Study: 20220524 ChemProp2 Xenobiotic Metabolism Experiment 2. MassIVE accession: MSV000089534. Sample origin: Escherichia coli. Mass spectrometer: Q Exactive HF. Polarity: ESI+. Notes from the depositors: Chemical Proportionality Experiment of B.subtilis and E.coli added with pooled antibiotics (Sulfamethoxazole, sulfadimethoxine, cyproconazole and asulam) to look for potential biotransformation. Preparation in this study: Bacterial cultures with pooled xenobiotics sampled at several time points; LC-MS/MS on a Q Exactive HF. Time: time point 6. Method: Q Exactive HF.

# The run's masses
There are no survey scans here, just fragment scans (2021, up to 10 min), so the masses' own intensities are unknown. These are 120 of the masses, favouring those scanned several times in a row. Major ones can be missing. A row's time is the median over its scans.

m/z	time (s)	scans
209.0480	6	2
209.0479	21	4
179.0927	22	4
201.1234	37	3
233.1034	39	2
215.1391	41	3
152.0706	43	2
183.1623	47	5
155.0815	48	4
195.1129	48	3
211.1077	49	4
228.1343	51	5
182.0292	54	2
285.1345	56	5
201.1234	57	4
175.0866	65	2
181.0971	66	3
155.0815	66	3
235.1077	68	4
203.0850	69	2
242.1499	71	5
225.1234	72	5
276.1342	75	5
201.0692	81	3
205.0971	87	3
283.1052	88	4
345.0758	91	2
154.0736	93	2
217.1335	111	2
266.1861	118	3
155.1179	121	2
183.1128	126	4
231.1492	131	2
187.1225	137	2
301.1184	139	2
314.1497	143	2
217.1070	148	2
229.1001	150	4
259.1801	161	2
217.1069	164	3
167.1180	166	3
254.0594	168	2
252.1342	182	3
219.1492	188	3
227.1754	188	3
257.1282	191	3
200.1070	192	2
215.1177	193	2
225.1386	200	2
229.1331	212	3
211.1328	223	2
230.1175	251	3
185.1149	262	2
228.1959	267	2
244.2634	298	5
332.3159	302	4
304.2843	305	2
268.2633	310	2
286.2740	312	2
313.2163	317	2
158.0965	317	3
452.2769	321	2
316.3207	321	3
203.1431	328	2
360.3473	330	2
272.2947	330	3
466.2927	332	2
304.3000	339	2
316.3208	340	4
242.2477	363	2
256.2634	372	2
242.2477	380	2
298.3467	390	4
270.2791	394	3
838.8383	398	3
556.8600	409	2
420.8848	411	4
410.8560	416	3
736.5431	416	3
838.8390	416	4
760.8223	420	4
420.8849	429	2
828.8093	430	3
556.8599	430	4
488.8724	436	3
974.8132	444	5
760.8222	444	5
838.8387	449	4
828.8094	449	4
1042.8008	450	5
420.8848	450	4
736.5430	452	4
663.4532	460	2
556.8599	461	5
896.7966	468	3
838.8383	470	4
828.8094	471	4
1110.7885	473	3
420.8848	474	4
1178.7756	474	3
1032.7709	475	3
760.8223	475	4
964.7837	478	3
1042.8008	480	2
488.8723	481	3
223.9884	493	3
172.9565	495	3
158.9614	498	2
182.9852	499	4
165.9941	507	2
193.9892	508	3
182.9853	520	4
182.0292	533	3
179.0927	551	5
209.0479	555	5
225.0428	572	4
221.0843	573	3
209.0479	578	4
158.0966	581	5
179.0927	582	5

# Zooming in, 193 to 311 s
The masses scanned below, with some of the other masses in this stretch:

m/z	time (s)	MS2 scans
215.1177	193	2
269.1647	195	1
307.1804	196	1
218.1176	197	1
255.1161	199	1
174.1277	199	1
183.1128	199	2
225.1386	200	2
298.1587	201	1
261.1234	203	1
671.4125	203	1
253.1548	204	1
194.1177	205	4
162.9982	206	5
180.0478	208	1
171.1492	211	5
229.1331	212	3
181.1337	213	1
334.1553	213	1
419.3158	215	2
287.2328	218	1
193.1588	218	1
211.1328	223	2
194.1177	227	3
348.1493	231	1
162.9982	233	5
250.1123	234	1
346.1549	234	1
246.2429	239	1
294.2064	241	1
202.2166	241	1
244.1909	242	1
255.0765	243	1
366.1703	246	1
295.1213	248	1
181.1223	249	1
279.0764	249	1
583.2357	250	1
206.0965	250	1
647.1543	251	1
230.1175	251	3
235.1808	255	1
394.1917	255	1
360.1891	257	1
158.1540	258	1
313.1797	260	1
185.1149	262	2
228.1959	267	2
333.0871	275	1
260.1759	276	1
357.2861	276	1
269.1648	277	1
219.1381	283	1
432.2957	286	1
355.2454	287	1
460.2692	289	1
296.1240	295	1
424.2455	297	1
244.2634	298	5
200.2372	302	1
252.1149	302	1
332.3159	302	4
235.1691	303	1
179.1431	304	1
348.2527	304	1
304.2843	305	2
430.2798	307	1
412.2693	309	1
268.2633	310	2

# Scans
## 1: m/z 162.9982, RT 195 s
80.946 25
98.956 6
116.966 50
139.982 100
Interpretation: Reads as inorganic or metal-containing ion. (p = 0.80)

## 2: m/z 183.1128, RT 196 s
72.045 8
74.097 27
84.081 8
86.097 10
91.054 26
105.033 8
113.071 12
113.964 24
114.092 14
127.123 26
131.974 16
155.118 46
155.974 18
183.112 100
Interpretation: Best ion formula, uncertain: C9H15N2O2+. The call may need more than this one scan. (p = 0.82).
Structure candidates for C9H14N2O2 [M+H]+, most likely first:
Cyclo(dehydroala-Leu), C=C1NC(=O)C(CC(C)C)NC1=O 16%
Cyclo-(dehydroAla-Ile), C=C1NC(=O)C(C(C)CC)NC1=O 3%
something else 81%
Annotated peaks:
72.045 C3H6NO+
74.097 C4H12N+
84.081 C5H10N+ (C4H5NO2 lost)
86.097 C5H12N+ (C4H3NO2 lost)
91.054 C7H7+ (C2H8N2O2 lost)
105.033 C7H5O+
113.071 C5H9N2O+ (C4H6O lost)
114.092 C6H12NO+ (C3H3NO lost)
127.123 C7H15N2+ (C2O2 lost)
155.118 C8H15N2O+ (CO lost)
183.112 precursor

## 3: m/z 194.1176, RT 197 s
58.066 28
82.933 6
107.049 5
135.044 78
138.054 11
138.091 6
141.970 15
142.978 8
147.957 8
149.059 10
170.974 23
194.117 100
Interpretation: Composition C11H16NO2+; not identified further. This scan alone may not settle the call. (p = 0.98).
Annotated peaks:
58.066 C3H8N+
107.049 C7H7O+ (C4H9NO lost)
135.044 C8H7O2+ (C3H9N lost)
138.054 C7H8NO2+ (C4H8 lost)
138.091 C8H12NO+ (C3H4O lost)
149.059 C9H9O2+ (C2H7N lost)
194.117 precursor

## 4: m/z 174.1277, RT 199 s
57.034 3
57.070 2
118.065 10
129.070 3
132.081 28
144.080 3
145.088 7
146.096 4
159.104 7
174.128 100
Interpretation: [M+H]+ of C12H15N, probably 2,2,4-Trimethyl-1,2-dihydroquinoline, CC1=CC(C)(C)Nc2ccccc21. (p = 0.85). Class: Quinolines and derivatives.
Structure candidates for C12H15N [M+H]+, most likely first:
2,2,4-Trimethyl-1,2-dihydroquinoline, CC1=CC(C)(C)Nc2ccccc21 85%
something else 15%
Annotated peaks:
57.070 C4H9+
118.065 C8H8N+ (C4H8 lost)
129.070 C10H9+ (C2H7N lost)
132.081 C9H10N+ (C3H6 lost)
144.080 C10H10N+ (C2H6 lost)
145.088 C10H11N+•
146.096 C10H12N+ (C2H4 lost)
159.104 C11H13N+•
174.128 precursor

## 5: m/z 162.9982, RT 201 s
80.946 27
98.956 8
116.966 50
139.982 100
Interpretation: Reads as inorganic or metal-containing ion. (p = 0.80)

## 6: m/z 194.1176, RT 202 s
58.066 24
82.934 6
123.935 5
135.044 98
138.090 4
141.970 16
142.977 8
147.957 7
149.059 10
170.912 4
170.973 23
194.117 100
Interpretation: Composition C11H16NO2+; not identified further. This scan alone may not settle the call. (p = 0.98).
Annotated peaks:
58.066 C3H8N+
135.044 C8H7O2+ (C3H9N lost)
149.059 C9H9O2+ (C2H7N lost)
194.117 precursor

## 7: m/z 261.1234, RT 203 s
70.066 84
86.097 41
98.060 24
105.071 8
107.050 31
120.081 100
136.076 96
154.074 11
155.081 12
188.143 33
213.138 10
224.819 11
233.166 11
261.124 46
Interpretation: [M+H]+ of C14H16N2O3; probably cyclo(tyrosyl-prolyl), O=C1NC(Cc2ccc(O)cc2)C(=O)N2CCCC12 or a near isomer. (p = 0.90). Class: Carboxylic acids and derivatives.
Annotated peaks:
70.066 C4H8N+
86.097 C5H12N+
98.060 C5H8NO+
105.071 C8H9+
107.050 C7H7O+
120.081 C8H10N+
136.076 C8H10NO+
154.074 C7H10N2O2+•
155.081 C7H11N2O2+
261.124 precursor

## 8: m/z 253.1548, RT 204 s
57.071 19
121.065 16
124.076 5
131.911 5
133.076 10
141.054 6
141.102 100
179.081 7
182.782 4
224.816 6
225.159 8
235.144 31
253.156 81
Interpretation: Ion C13H21N2O3+, likely [M+H]+ of C13H20N2O3; structure open. (p = 0.88).
Structure candidates for C13H20N2O3 [M+H]+, most likely first:
CC(C)(C)c1cc(NC(=O)C2CCOCC2)no1 (in silico) 15%
CC1C(=O)N(c2cc(C(C)(C)C)on2)C(O)C1C 6%
something else 79%
Annotated peaks:
57.071 C4H9+
121.065 C8H9O+
124.076 C7H10NO+
133.076 C8H9N2+
141.054 C7H9O3+
141.102 C7H13N2O+
179.081 C9H11N2O2+ (C4H10O lost)
225.159 C12H21N2O2+ (CO lost)
235.144 C13H19N2O2+ (H2O lost)
253.156 precursor

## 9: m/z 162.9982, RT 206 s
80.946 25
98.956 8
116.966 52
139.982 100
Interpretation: Reads as inorganic or metal-containing ion. (p = 0.80)

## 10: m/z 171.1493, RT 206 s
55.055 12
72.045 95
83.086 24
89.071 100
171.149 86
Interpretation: Ion C9H19N2O+, likely [M+H]+ of C9H18N2O; structure open. (p = 0.90).
Structure candidates for C9H18N2O [M+H]+, most likely first:
3-Cyclohexyl-1,1-dimethylurea, CN(C)C(=O)NC1CCCCC1 28%
something else 72%
Annotated peaks:
55.055 C4H7+
72.045 C3H6NO+ (C6H13N lost)
83.086 C6H11+ (C3H8N2O lost)
89.071 C3H9N2O+ (C6H10 lost)
171.149 precursor

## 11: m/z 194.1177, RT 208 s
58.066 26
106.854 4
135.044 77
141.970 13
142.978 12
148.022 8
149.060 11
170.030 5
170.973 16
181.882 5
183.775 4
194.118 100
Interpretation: Composition C11H16NO2+; not identified further. This scan alone may not settle the call. (p = 0.98).
Annotated peaks:
58.066 C3H8N+
135.044 C8H7O2+ (C3H9N lost)
149.060 C9H9O2+ (C2H7N lost)
194.118 precursor

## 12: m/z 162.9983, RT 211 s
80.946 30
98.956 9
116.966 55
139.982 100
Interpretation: Reads as inorganic or metal-containing ion. (p = 0.80)

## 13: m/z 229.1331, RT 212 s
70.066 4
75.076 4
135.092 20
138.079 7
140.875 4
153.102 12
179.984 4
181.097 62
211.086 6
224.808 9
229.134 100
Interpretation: Best ion formula, uncertain: C14H17N2O+.

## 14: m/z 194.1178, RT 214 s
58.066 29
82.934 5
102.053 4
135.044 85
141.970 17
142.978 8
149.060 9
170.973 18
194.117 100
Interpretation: Composition C11H16NO2+; not identified further. This scan alone may not settle the call. (p = 0.97).
Annotated peaks:
58.066 C3H8N+
135.044 C8H7O2+ (C3H9N lost)
149.060 C9H9O2+ (C2H7N lost)
194.117 precursor

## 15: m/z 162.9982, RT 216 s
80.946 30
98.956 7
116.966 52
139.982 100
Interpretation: Reads as inorganic or metal-containing ion. (p = 0.80)

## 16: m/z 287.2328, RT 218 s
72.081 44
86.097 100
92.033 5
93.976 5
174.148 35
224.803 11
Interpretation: Ion C15H31N2O3+, likely [M+H]+ of C15H30N2O3; structure open. (p = 0.96).
Annotated peaks:
72.081 C4H10N+
86.097 C5H12N+
174.148 C9H20NO2+

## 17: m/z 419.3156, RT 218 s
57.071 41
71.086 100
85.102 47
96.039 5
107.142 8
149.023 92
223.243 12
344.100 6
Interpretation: Ion C26H43O4+, likely [M+H]+ of C26H42O4; structure open. (p = 0.97). Class: Benzene and substituted derivatives.
Annotated peaks:
57.071 C4H9+
71.086 C5H11+
85.102 C6H13+
149.023 C8H5O3+
223.243 C16H31+

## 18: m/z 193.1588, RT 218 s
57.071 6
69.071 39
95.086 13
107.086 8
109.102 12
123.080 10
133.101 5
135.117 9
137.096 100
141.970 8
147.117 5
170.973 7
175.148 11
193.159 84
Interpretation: Ion C13H21O+, likely [M+H]+ of C13H20O; structure open. (p = 0.77).
Structure candidates for C13H20O [M+H]+, most likely first:
Ionone, CC(=O)C=CC1C(C)=CCCC1(C)C 42%
3,5,5-trimethyl-6-(2-methylprop-1-enyl)cyclohex-3-en-1-one, CC(C)=CC1C(=O)CC(C)=CC1(C)C 4%
something else 54%
Annotated peaks:
57.071 C4H9+
69.071 C5H9+
95.086 C7H11+ (C6H10O lost)
107.086 C8H11+ (C5H10O lost)
109.102 C8H13+ (C5H8O lost)
123.080 C8H11O+ (C5H10 lost)
133.101 C10H13+ (C3H8O lost)
135.117 C10H15+ (C3H6O lost)
137.096 C9H13O+ (C4H8 lost)
147.117 C11H15+ (C2H6O lost)
175.148 C13H19+ (H2O lost)
193.159 precursor

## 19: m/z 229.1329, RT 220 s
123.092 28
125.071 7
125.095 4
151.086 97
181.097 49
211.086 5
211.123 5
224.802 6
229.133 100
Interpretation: Best ion formula, uncertain: C14H17N2O+. This scan alone may not settle the call. (p = 0.78).
Annotated peaks:
123.092 C7H11N2+
125.071 C6H9N2O+
151.086 C8H11N2O+ (C6H6 lost)
211.123 C14H15N2+ (H2O lost)
229.133 precursor

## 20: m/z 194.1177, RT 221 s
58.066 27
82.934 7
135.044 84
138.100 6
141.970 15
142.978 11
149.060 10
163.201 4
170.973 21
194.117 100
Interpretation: Composition C11H16NO2+; not identified further. This scan alone may not settle the call. (p = 0.98).
Annotated peaks:
58.066 C3H8N+
135.044 C8H7O2+ (C3H9N lost)
149.060 C9H9O2+ (C2H7N lost)
194.117 precursor

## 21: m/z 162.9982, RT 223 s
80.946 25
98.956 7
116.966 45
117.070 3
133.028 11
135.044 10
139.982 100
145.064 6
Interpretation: Reads as inorganic or metal-containing ion. This scan alone may not settle the call. (p = 0.78)

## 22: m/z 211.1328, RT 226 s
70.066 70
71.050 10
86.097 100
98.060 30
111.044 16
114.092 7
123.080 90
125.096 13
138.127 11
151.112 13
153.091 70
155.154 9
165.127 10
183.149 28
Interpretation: Mass differences fit C2H4O2 to 151.112. By mass alone: 151.112 C10H15O+, 125.096 C8H13O+, 123.080 C8H11O+, 111.044 C6H7O2+, 86.097 C5H12N+, 71.050 C4H7O+. Possible markers: 86.097 (leucine or isoleucine immonium).

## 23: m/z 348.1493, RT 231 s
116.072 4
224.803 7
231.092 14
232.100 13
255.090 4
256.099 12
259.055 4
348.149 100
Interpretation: Ion C24H18N3+, likely [M+H]+ of C24H17N3; structure open. (p = 0.93). Class: Indoles and derivatives.
Structure candidates for C24H17N3 [M+H]+, most likely first:
2,3-bis(1H-indol-2-yl)-1H-indole, c1ccc2[nH]c(-c3[nH]c4ccccc4c3-c3cc4ccccc4[nH]3)cc2c1 10%
2,3-bis(1H-indol-3-yl)-1H-indole, c1ccc2c(-c3[nH]c4ccccc4c3-c3c[nH]c4ccccc34)c[nH]c2c1 10%
2,6-bis(1H-indol-2-yl)-1H-indole, c1ccc2[nH]c(-c3ccc4cc(-c5cc6ccccc6[nH]5)[nH]c4c3)cc2c1 9%
2-(5,12-dihydroindolo[3,2-c]carbazol-6-yl)aniline, Nc1ccccc1-c1cc2c3ccccc3[nH]c2c2c1[nH]c1ccccc12 5%
3,5-bis(1H-indol-2-yl)-1H-indole, c1ccc2[nH]c(-c3ccc4[nH]cc(-c5cc6ccccc6[nH]5)c4c3)cc2c1 4%
something else 62%
Annotated peaks:
231.092 C16H11N2+
232.100 C16H12N2+•
256.099 C18H12N2+•
348.149 precursor

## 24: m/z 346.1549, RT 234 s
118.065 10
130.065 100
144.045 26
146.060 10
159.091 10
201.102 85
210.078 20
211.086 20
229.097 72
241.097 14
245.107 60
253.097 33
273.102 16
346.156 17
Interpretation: Ion C21H20N3O2+, likely [M+H]+ of C21H19N3O2; structure open. (p = 0.91).
Annotated peaks:
118.065 C8H8N+
130.065 C9H8N+
144.045 C9H6NO+
146.060 C9H8NO+
201.102 C12H13N2O+
210.078 C13H10N2O+•
211.086 C13H11N2O+
229.097 C13H13N2O2+
241.097 C14H13N2O2+
245.107 C17H13N2+
253.097 C15H13N2O2+ (C6H7N lost)
273.102 C18H13N2O+ (C3H7NO lost)
346.156 precursor

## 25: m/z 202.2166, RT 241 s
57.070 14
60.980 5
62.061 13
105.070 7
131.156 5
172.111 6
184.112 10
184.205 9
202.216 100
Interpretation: Composition C12H28NO+; not identified further. (p = 0.97).
Annotated peaks:
57.070 C4H9+
62.061 C2H8NO+
184.205 C12H26N+ (H2O lost)
202.216 precursor

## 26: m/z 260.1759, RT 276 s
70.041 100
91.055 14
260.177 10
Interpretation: Ion C15H22N3O+, likely [M+H]+ of C15H21N3O; structure open. (p = 0.99).
Annotated peaks:
91.055 C7H7+
260.177 precursor

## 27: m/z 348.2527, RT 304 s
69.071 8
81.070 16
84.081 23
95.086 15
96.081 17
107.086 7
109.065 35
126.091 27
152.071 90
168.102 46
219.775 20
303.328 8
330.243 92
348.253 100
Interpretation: Composition C21H34NO3+; not identified further. (p = 1.00).
Annotated peaks:
69.071 C5H9+
81.070 C6H9+
84.081 C5H10N+
95.086 C7H11+
96.081 C6H10N+
107.086 C8H11+
109.065 C7H9O+
126.091 C7H12NO+
152.071 C8H10NO2+
168.102 C9H14NO2+
330.243 C21H32NO2+ (H2O lost)
348.253 precursor

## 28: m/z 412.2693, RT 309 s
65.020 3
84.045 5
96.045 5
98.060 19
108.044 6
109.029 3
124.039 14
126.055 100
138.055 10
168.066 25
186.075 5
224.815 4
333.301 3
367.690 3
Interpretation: Composition C22H38NO6+; not identified further. (p = 0.99).
Annotated peaks:
84.045 C4H6NO+
96.045 C5H6NO+
98.060 C5H8NO+
108.044 C6H6NO+
124.039 C6H6NO2+
126.055 C6H8NO2+
138.055 C7H8NO2+
168.066 C8H10NO3+

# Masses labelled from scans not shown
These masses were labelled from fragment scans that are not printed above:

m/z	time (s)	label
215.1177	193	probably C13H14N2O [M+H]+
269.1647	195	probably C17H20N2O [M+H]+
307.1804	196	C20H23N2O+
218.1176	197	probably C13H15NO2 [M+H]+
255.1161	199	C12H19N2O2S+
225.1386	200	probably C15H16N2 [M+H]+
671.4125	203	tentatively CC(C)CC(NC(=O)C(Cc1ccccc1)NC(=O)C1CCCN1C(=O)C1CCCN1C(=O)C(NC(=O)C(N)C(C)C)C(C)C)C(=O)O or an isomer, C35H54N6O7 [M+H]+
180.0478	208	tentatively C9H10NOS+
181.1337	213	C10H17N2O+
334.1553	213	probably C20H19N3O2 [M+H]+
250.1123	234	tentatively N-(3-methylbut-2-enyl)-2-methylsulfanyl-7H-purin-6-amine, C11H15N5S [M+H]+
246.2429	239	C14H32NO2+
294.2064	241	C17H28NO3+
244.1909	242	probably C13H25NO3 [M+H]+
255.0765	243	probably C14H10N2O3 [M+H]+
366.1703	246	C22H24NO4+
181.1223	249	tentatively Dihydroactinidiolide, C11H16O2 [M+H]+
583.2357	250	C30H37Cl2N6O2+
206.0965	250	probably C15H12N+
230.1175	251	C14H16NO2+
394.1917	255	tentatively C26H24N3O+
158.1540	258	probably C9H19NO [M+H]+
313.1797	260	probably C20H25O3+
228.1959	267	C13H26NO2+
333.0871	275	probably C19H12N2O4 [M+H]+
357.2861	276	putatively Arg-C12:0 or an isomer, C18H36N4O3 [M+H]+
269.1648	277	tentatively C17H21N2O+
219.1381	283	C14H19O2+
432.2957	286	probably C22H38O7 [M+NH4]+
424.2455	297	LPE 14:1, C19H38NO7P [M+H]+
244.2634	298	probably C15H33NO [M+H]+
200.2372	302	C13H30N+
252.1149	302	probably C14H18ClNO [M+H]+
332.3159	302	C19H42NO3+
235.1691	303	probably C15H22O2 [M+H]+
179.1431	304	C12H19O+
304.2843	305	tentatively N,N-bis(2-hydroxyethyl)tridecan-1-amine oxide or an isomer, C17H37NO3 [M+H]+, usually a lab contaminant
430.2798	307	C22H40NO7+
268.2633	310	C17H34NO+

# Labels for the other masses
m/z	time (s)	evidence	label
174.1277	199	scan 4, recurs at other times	likely 2,2,4-Trimethyl-1,2-dihydroquinoline, C12H15N [M+H]+, usually a lab contaminant (perhaps background, or a peak's tail)
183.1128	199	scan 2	tentatively C9H15N2O2+
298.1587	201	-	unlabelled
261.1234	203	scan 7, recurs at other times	likely cyclo(tyrosyl-prolyl) or an isomer, C14H16N2O3 [M+H]+ (perhaps background, or a peak's tail)
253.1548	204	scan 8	probably C13H20N2O3 [M+H]+
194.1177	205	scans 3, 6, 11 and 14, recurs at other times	probably C11H16NO2+ (perhaps background, or a peak's tail)
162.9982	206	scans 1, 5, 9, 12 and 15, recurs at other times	probably an inorganic or metal-containing ion (perhaps background, or a peak's tail)
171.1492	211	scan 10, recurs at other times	probably C9H18N2O [M+H]+ (perhaps background, or a peak's tail)
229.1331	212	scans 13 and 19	tentatively C14H17N2O+
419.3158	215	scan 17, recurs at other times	probably C26H42O4 [M+H]+ (perhaps background, or a peak's tail)
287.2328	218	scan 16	probably C15H30N2O3 [M+H]+
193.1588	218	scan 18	probably C13H20O [M+H]+
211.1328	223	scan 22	unlabelled
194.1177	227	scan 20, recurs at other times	probably C11H16NO2+ (perhaps background, or a peak's tail)
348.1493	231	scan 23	probably C24H17N3 [M+H]+
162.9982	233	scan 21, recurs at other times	probably an inorganic or metal-containing ion (perhaps background, or a peak's tail)
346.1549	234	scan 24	probably C21H19N3O2 [M+H]+
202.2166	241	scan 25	C12H28NO+
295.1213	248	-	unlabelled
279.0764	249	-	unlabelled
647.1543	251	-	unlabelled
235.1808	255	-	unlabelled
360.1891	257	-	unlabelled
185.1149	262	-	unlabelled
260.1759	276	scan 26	probably C15H21N3O [M+H]+
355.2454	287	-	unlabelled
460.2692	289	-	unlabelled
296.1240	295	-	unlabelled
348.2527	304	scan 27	C21H34NO3+
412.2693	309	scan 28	C22H38NO6+